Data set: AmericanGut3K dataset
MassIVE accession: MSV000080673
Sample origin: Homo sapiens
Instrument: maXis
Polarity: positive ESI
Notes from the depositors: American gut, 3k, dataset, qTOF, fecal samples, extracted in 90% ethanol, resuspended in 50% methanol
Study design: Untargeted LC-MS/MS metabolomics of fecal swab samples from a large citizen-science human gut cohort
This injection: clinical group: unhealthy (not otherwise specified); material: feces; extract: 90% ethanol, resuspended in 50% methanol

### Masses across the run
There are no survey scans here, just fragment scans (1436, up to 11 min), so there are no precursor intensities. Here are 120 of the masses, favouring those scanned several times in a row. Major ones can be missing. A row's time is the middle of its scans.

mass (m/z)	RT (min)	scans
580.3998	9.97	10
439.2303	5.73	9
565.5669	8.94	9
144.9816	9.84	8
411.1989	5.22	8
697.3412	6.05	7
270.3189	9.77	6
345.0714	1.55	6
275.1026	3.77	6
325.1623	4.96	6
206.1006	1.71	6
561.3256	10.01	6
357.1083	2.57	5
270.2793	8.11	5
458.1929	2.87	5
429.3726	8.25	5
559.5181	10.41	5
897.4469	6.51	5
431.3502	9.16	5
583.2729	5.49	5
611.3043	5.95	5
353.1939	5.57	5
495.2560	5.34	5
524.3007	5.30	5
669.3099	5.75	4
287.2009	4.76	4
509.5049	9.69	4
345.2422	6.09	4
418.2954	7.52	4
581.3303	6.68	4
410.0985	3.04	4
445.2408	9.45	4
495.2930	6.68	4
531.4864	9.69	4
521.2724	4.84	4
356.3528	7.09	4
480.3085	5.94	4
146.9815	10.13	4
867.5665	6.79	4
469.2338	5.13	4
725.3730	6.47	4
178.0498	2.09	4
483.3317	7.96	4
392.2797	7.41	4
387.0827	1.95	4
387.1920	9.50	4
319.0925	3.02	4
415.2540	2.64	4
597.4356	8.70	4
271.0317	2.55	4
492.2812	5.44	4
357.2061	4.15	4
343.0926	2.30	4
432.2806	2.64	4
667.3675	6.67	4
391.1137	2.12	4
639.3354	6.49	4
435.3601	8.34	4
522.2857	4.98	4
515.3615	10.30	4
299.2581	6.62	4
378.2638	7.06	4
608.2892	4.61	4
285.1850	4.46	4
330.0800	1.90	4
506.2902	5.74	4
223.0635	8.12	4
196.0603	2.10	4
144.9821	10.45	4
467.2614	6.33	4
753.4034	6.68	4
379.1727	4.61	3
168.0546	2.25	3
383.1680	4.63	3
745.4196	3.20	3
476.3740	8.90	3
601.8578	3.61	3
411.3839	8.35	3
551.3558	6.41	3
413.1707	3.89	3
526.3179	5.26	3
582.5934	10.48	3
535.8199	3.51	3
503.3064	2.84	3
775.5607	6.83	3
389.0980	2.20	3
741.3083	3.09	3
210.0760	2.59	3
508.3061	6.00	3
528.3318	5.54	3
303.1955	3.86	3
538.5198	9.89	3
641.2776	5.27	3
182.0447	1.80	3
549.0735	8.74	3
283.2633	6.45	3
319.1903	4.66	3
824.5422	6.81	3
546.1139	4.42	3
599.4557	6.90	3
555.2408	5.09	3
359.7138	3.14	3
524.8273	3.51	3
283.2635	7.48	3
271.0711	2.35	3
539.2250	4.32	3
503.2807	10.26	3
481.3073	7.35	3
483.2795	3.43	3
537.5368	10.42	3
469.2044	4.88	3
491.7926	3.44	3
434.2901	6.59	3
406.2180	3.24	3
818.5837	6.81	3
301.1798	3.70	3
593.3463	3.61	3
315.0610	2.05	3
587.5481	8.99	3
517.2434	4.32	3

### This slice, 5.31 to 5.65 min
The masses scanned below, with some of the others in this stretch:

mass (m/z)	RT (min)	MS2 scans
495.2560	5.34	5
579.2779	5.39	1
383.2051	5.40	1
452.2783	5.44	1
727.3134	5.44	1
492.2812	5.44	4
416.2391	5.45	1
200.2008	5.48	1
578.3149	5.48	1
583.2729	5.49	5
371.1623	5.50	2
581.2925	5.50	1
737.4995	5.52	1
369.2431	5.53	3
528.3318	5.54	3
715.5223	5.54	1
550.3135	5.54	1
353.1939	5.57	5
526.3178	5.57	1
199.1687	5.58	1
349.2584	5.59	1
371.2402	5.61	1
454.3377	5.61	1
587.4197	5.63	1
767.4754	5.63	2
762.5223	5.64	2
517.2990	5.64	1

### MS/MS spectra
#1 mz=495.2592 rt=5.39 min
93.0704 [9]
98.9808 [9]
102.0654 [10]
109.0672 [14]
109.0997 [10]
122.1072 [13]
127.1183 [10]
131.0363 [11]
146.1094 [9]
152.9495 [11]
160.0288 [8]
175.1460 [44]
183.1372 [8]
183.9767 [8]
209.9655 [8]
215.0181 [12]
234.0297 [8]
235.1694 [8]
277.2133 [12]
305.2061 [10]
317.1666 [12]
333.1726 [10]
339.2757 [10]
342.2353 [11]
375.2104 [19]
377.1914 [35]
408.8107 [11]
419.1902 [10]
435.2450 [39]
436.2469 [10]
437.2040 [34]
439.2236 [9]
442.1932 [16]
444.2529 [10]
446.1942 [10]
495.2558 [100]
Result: Best ion formula, uncertain: C24H40NaO9+. A better scan would help confirm this.

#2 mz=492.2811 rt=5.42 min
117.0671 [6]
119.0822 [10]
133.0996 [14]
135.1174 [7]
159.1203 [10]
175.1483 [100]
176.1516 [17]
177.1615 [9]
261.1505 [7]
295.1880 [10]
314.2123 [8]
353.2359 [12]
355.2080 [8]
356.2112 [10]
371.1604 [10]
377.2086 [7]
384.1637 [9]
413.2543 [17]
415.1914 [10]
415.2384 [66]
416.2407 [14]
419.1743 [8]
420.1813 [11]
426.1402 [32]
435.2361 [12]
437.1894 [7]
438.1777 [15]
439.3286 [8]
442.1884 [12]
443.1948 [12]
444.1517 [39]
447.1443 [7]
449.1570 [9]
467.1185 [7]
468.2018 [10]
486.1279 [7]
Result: The ion is C23H42NO10+. A better scan would help confirm this.

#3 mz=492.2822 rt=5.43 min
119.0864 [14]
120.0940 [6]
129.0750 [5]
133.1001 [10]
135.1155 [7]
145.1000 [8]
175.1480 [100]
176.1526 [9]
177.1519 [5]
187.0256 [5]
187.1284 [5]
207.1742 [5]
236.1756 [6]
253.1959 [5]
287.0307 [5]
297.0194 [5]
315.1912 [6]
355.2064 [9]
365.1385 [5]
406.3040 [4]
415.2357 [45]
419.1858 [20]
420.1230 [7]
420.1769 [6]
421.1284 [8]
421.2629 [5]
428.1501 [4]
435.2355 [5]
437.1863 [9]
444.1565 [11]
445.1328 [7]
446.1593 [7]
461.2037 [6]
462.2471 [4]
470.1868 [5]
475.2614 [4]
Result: C23H42NO10+; most likely C23H38O10 as [M+NH4]+. No structure assigned. A better scan would help confirm this. Confidence 0.86.
Fragment ions: 253.1959 C19H25+ | 207.1742 C14H23O+ | 175.1480 C13H19+ | 145.1000 C11H13+ | 135.1155 C10H15+ | 133.1001 C10H13+

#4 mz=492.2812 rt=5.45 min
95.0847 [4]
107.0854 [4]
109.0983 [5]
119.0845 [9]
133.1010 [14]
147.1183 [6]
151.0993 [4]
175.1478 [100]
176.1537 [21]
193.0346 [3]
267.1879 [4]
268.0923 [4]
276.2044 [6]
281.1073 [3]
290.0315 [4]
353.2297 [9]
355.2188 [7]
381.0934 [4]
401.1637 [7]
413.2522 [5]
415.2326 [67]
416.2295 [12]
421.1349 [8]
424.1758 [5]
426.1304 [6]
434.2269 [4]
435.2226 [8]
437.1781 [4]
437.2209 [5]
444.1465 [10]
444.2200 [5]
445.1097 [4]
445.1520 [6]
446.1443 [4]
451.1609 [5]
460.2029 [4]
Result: C23H42NO10+; most likely C23H38O10 as [M+NH4]+. No structure assigned. Confidence 0.82. Likely class: Carboxylic acids and derivatives.
Fragment ions: 444.2200 C21H34NO9+ | 435.2226 C20H35O10+ (C3H7N lost) | 416.2295 C20H34NO8+ (C3H8O2 lost) | 415.2326 C21H35O8+ (C2H7NO2 lost) | 413.2522 C22H37O7+ (CH5NO3 lost) | 353.2297 C20H33O5+ | 175.1478 C13H19+ | 133.1010 C10H13+ | 119.0845 C9H11+ | 107.0854 C8H11+
Candidates for C23H38O10 [M+NH4]+, with the chance of each: (4,6,7,9-tetraacetyloxy-5-propyldecan-2-yl) acetate, CCCC(C(CC(C)OC(C)=O)OC(C)=O)C(OC(C)=O)C(CC(C)OC(C)=O)OC(C)=O (0.09) | CCCC(CC(CC(CC(CC(C)OC(C)=O)OC(C)=O)OC(C)=O)OC(C)=O)OC(C)=O (in silico) (0.05) | none of these (0.86)

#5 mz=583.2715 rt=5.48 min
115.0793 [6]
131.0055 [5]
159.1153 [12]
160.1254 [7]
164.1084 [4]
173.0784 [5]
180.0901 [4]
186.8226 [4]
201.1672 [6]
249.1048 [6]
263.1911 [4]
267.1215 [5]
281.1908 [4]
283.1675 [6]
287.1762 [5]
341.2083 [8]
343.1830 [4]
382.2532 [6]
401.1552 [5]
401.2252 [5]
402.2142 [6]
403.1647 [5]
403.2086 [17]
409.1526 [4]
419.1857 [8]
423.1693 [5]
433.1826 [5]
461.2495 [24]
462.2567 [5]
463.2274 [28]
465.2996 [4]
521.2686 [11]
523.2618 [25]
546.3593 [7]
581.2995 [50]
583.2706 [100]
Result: Best ion formula, uncertain: C27H44NaO12+. A better scan would help confirm this.

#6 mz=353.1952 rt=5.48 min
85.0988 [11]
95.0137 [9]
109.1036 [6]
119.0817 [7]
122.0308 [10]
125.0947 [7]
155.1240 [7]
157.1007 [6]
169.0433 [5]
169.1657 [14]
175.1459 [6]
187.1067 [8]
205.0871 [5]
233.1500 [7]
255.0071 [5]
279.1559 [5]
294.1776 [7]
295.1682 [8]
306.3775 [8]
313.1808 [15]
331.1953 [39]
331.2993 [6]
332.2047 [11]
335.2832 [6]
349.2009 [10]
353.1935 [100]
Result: Best ion formula, uncertain: C17H30NaO6+. A better scan would help confirm this.

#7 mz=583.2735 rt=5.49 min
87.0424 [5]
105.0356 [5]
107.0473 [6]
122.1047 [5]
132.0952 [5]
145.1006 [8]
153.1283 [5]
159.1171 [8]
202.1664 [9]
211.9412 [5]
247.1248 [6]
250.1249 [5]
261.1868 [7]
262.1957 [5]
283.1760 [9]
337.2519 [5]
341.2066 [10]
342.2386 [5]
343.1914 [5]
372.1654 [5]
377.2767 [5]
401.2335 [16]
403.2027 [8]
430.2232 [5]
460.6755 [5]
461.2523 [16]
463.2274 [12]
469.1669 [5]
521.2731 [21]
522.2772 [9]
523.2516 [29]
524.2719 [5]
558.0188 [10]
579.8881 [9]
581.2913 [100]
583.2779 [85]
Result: Neutral losses: C2H4O2 to 523.2516. Fragments with one fitting formula: 159.1171 C12H15+, 145.1006 C11H13+. Formula: undetermined. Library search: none.

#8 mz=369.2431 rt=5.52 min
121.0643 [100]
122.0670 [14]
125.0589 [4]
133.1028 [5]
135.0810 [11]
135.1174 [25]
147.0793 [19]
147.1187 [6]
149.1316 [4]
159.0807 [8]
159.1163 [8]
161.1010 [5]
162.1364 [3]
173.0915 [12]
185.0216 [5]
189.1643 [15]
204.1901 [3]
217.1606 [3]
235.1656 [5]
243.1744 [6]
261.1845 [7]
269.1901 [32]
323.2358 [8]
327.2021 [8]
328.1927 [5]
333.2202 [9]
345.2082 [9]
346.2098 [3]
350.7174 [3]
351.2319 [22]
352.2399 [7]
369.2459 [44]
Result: The ion is C24H33O3+. Confidence 1.00. Likely class: Steroids and steroid derivatives.
Fragment ions: 369.2459 precursor | 351.2319 C24H31O2+ (H2O lost) | 333.2202 C24H29O+ (2 H2O lost) | 323.2358 C23H31O+ (CH2O2 lost) | 269.1901 C19H25O+ | 261.1845 C17H25O2+ | 243.1744 C17H23O+ | 189.1643 C14H21+ | 159.1163 C12H15+ | 159.0807 C11H11O+ | 147.0793 C10H11O+ | 135.1174 C10H15+ | 135.0810 C9H11O+ | 125.0589 C7H9O2+ | 121.0643 C8H9O+

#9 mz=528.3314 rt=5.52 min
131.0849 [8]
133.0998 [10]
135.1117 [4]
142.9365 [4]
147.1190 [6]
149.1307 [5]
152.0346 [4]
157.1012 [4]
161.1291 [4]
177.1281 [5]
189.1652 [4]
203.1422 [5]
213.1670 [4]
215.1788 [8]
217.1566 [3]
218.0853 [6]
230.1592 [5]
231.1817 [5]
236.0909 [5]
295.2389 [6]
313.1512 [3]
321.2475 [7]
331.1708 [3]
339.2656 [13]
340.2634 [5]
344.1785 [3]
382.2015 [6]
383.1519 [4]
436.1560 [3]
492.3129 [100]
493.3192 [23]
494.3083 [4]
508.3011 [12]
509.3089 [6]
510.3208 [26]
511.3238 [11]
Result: C31H46NO6+; most likely C31H45NO6 as [M+H]+. No structure assigned. Confidence 0.95.
Fragment ions: 510.3208 C31H44NO5+ (H2O lost) | 492.3129 C31H42NO4+ (2 H2O lost) | 382.2015 C23H28NO4+ | 340.2634 C23H34NO+ | 339.2656 C24H35O+ | 236.0909 C12H14NO4+ | 215.1788 C16H23+ | 203.1422 C14H19O+ | 177.1281 C12H17O+ | 131.0849 C10H11+
Candidates for C31H45NO6 [M+H]+, with the chance of each: CC(CCC(=O)Nc1ccc(O)c(C(=O)O)c1)C1CCC2C3CCC4CC(O)CCC4(C)C3CC(O)C12C (in silico) (0.12) | CC(CCC(=O)Nc1ccc(O)c(C(=O)O)c1)C1CCC2C3C(O)CC4CC(O)CCC4(C)C3CCC12C (0.07) | none of these (0.81)

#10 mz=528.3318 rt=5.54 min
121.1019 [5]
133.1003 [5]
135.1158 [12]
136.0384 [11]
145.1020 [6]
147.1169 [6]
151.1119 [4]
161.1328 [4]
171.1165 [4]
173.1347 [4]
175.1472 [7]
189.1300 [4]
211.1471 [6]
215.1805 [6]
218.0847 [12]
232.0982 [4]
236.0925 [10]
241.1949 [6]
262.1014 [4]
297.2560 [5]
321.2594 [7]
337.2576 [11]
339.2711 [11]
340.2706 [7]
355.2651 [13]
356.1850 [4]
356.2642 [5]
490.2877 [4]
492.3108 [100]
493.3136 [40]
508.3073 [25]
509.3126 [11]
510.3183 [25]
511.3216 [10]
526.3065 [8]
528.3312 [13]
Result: C31H46NO6+; most likely C31H45NO6 as [M+H]+. No structure assigned. Confidence 0.97. Likely class: Steroids and steroid derivatives.
Fragment ions: 528.3312 precursor | 510.3183 C31H44NO5+ (H2O lost) | 492.3108 C31H42NO4+ (2 H2O lost) | 337.2576 C17H37O6+ | 297.2560 C22H33+ | 241.1949 C18H25+ | 236.0925 C12H14NO4+ | 211.1471 C16H19+ | 175.1472 C13H19+ | 161.1328 C12H17+ | 147.1169 C11H15+ | 136.0384 C7H6NO2+ | 135.1158 C10H15+ | 133.1003 C10H13+ | 121.1019 C9H13+
Candidates for C31H45NO6 [M+H]+, with the chance of each: CC(CCC(=O)Nc1ccc(O)c(C(=O)O)c1)C1CCC2C3CCC4CC(O)CCC4(C)C3CC(O)C12C (in silico) (0.12) | CC(CCC(=O)Nc1ccc(O)c(C(=O)O)c1)C1CCC2C3C(O)CC4CC(O)CCC4(C)C3CCC12C (0.07) | none of these (0.81)

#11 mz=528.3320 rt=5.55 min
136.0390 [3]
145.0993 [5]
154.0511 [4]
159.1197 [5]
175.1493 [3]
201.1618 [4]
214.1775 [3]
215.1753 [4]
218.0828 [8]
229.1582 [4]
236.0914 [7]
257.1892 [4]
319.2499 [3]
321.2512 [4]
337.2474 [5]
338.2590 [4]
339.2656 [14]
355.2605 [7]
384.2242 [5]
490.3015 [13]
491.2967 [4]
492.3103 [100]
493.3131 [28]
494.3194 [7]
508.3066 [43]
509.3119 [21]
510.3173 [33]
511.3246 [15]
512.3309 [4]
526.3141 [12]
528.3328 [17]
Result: C31H46NO6+; most likely C31H45NO6 as [M+H]+. No structure assigned. Confidence 0.97.
Fragment ions: 528.3328 precursor | 510.3173 C31H44NO5+ (H2O lost) | 492.3103 C31H42NO4+ (2 H2O lost) | 355.2605 C24H35O2+ | 339.2656 C24H35O+ | 236.0914 C12H14NO4+
Candidates for C31H45NO6 [M+H]+, with the chance of each: CC(CCC(=O)Nc1ccc(O)c(C(=O)O)c1)C1CCC2C3CCC4CC(O)CCC4(C)C3CC(O)C12C (in silico) (0.12) | CC(CCC(=O)Nc1ccc(O)c(C(=O)O)c1)C1CCC2C3C(O)CC4CC(O)CCC4(C)C3CCC12C (0.07) | none of these (0.81)

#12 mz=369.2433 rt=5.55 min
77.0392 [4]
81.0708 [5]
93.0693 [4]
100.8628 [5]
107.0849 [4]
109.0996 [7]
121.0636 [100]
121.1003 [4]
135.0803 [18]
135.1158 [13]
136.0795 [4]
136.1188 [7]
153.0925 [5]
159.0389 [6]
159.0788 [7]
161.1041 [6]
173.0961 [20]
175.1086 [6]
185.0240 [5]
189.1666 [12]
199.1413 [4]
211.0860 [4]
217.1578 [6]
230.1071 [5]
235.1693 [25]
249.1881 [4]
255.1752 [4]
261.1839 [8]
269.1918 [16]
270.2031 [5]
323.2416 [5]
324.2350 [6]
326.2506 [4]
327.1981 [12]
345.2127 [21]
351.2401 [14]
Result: Best ion formula, uncertain: C24H33O3+. Confidence 0.61.
Fragment ions: 261.1839 C17H25O2+ | 255.1752 C18H23O+ | 235.1693 C15H23O2+ | 217.1578 C15H21O+ | 173.0961 C12H13O+ | 135.1158 C10H15+ | 135.0803 C9H11O+ | 121.1003 C9H13+ | 121.0636 C8H9O+ | 107.0849 C8H11+ | 93.0693 C7H9+ | 77.0392 C6H5+
Candidates for C24H32O3 [M+H]+, with the chance of each: CCC=CCOC1CC2C(CCC3(C)C(=O)CCC23)C2(C)C=CC(=O)C=C12 (0.09) | C=CCC1CC2=CC(=O)C=CC2(C)C2CCC3(C)C(OC(C)=O)CCC3C12 (0.04) | none of these (0.87)

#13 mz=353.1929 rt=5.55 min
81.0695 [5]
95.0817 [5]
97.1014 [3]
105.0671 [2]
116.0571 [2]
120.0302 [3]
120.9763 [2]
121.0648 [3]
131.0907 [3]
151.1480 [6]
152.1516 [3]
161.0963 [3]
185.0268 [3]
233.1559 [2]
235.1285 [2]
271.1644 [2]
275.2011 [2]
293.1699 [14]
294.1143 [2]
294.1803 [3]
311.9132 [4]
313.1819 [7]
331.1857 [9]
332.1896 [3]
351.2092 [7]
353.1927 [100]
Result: Best ion formula, uncertain: C17H30NaO6+.

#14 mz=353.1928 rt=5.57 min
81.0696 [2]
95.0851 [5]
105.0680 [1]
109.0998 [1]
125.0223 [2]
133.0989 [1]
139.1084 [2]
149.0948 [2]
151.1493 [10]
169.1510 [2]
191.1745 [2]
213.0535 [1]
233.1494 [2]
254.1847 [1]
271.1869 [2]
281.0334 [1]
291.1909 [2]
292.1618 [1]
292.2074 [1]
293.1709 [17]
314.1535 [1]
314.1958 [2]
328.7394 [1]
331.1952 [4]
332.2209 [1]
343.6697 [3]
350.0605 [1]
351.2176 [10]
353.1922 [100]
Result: The ion is C17H30NaO6+. A better scan would help confirm this. Confidence 0.93.
Fragment ions: 353.1922 precursor | 293.1709 C15H26NaO4+ (C2H4O2 lost) | 291.1909 C16H28NaO3+ (CH2O3 lost) | 271.1869 C13H28NaO4+ (C4H2O2 lost) | 233.1494 C13H22NaO2+ | 149.0948 C10H13O+ | 139.1084 C7H16NaO+ | 125.0223 C6H5O3+ | 95.0851 C7H11+ | 81.0696 C6H9+

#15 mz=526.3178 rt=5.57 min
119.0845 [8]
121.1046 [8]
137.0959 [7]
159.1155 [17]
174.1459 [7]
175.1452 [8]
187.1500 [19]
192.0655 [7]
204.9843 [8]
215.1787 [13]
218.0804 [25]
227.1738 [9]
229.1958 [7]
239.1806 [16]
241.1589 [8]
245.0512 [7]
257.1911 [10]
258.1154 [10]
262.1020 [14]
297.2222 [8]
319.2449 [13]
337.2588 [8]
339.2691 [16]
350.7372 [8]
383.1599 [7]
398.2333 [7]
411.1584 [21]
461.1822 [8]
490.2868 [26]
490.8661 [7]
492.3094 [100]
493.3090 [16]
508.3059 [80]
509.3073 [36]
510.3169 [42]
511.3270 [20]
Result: Neutral losses: H2O to 508.3059. Fragments with one fitting formula: 119.0845 C9H11+. Formula: undetermined. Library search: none.

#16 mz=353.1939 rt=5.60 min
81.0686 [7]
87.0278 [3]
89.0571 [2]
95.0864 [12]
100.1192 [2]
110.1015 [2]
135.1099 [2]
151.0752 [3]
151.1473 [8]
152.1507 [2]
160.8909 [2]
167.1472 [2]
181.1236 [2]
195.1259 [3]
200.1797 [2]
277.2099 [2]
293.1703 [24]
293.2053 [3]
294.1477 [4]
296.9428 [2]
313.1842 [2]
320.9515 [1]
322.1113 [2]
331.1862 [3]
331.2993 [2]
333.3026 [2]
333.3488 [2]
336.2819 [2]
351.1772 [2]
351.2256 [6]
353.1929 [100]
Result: Best ion formula, uncertain: C17H30NaO6+.

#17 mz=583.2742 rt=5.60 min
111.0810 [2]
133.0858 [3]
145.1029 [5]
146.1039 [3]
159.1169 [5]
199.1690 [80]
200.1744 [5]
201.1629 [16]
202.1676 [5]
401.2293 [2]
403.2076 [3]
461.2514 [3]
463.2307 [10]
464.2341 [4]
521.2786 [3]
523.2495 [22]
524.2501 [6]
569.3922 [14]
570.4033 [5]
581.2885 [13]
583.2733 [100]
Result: Best ion formula, uncertain: C27H44NaO12+. Confidence 0.58.
Fragment ions: 583.2733 precursor | 523.2495 C25H40NaO10+ (C2H4O2 lost) | 403.2076 C21H32NaO6+ | 201.1629 C15H21+ | 199.1690 C12H23O2+ | 159.1169 C12H15+ | 133.0858 C6H13O3+

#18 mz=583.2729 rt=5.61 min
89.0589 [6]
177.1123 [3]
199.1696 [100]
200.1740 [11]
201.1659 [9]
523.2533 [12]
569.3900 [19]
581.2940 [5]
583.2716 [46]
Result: Best ion formula, uncertain: C27H44NaO12+. Confidence 0.58.
Fragment ions: 583.2716 precursor | 199.1696 C12H23O2+ | 89.0589 C4H9O2+

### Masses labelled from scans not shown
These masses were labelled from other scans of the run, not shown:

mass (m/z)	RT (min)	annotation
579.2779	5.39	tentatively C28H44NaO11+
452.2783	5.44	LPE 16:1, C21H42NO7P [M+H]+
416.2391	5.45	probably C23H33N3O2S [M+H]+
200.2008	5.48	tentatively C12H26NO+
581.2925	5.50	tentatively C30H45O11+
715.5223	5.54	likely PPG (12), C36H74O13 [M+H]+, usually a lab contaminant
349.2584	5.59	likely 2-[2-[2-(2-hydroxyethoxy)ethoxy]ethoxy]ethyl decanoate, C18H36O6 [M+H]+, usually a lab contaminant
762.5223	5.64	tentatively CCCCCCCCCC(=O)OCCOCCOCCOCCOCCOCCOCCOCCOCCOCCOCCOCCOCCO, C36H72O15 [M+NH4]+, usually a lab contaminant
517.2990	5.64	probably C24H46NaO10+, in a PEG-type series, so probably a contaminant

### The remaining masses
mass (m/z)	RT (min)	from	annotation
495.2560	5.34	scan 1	tentatively C24H40NaO9+
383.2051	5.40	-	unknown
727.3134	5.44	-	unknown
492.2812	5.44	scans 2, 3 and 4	probably C23H38O10 [M+NH4]+
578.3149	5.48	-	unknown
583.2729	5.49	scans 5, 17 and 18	tentatively C27H44NaO12+
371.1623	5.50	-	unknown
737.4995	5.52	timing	probably [M+Na]+ of the molecule that gives 715.5223 (likely PPG (12)), usually a lab contaminant
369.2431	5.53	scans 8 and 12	C24H33O3+
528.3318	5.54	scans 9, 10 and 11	probably C31H45NO6 [M+H]+
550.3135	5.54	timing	probably [M+Na]+ of the molecule that gives 528.3318 (C31H45NO6)
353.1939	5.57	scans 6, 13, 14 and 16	tentatively C17H30NaO6+
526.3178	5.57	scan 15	unknown
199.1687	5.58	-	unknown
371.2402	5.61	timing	probably [M+Na]+ of the molecule that gives 349.2584 (C18H36O6), usually a lab contaminant
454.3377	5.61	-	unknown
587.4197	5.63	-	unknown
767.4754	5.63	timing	probably [M+Na]+ of the molecule that gives 762.5223 (C36H72O15), usually a lab contaminant

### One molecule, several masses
- At 5.54 min, 2 masses probably come from one molecule, C31H45NO6: 528.3318 [M+H]+ and 550.3135 [M+Na]+.
- At 5.54 min, 2 masses probably come from one molecule, likely PPG (12) (C36H74O13), usually a lab contaminant: 715.5223 [M+H]+ and 737.4995 [M+Na]+.
- At 5.59 min, 2 masses probably come from one molecule, likely 2-[2-[2-(2-hydroxyethoxy)ethoxy]ethoxy]ethyl decanoate (C18H36O6), usually a lab contaminant: 349.2584 [M+H]+ and 371.2402 [M+Na]+.
- At 5.64 min, 2 masses probably come from one molecule, tentatively CCCCCCCCCC(=O)OCCOCCOCCOCCOCCOCCOCCOCCOCCOCCOCCOCCOCCO (C36H72O15), usually a lab contaminant: 762.5223 [M+NH4]+ and 767.4754 [M+Na]+.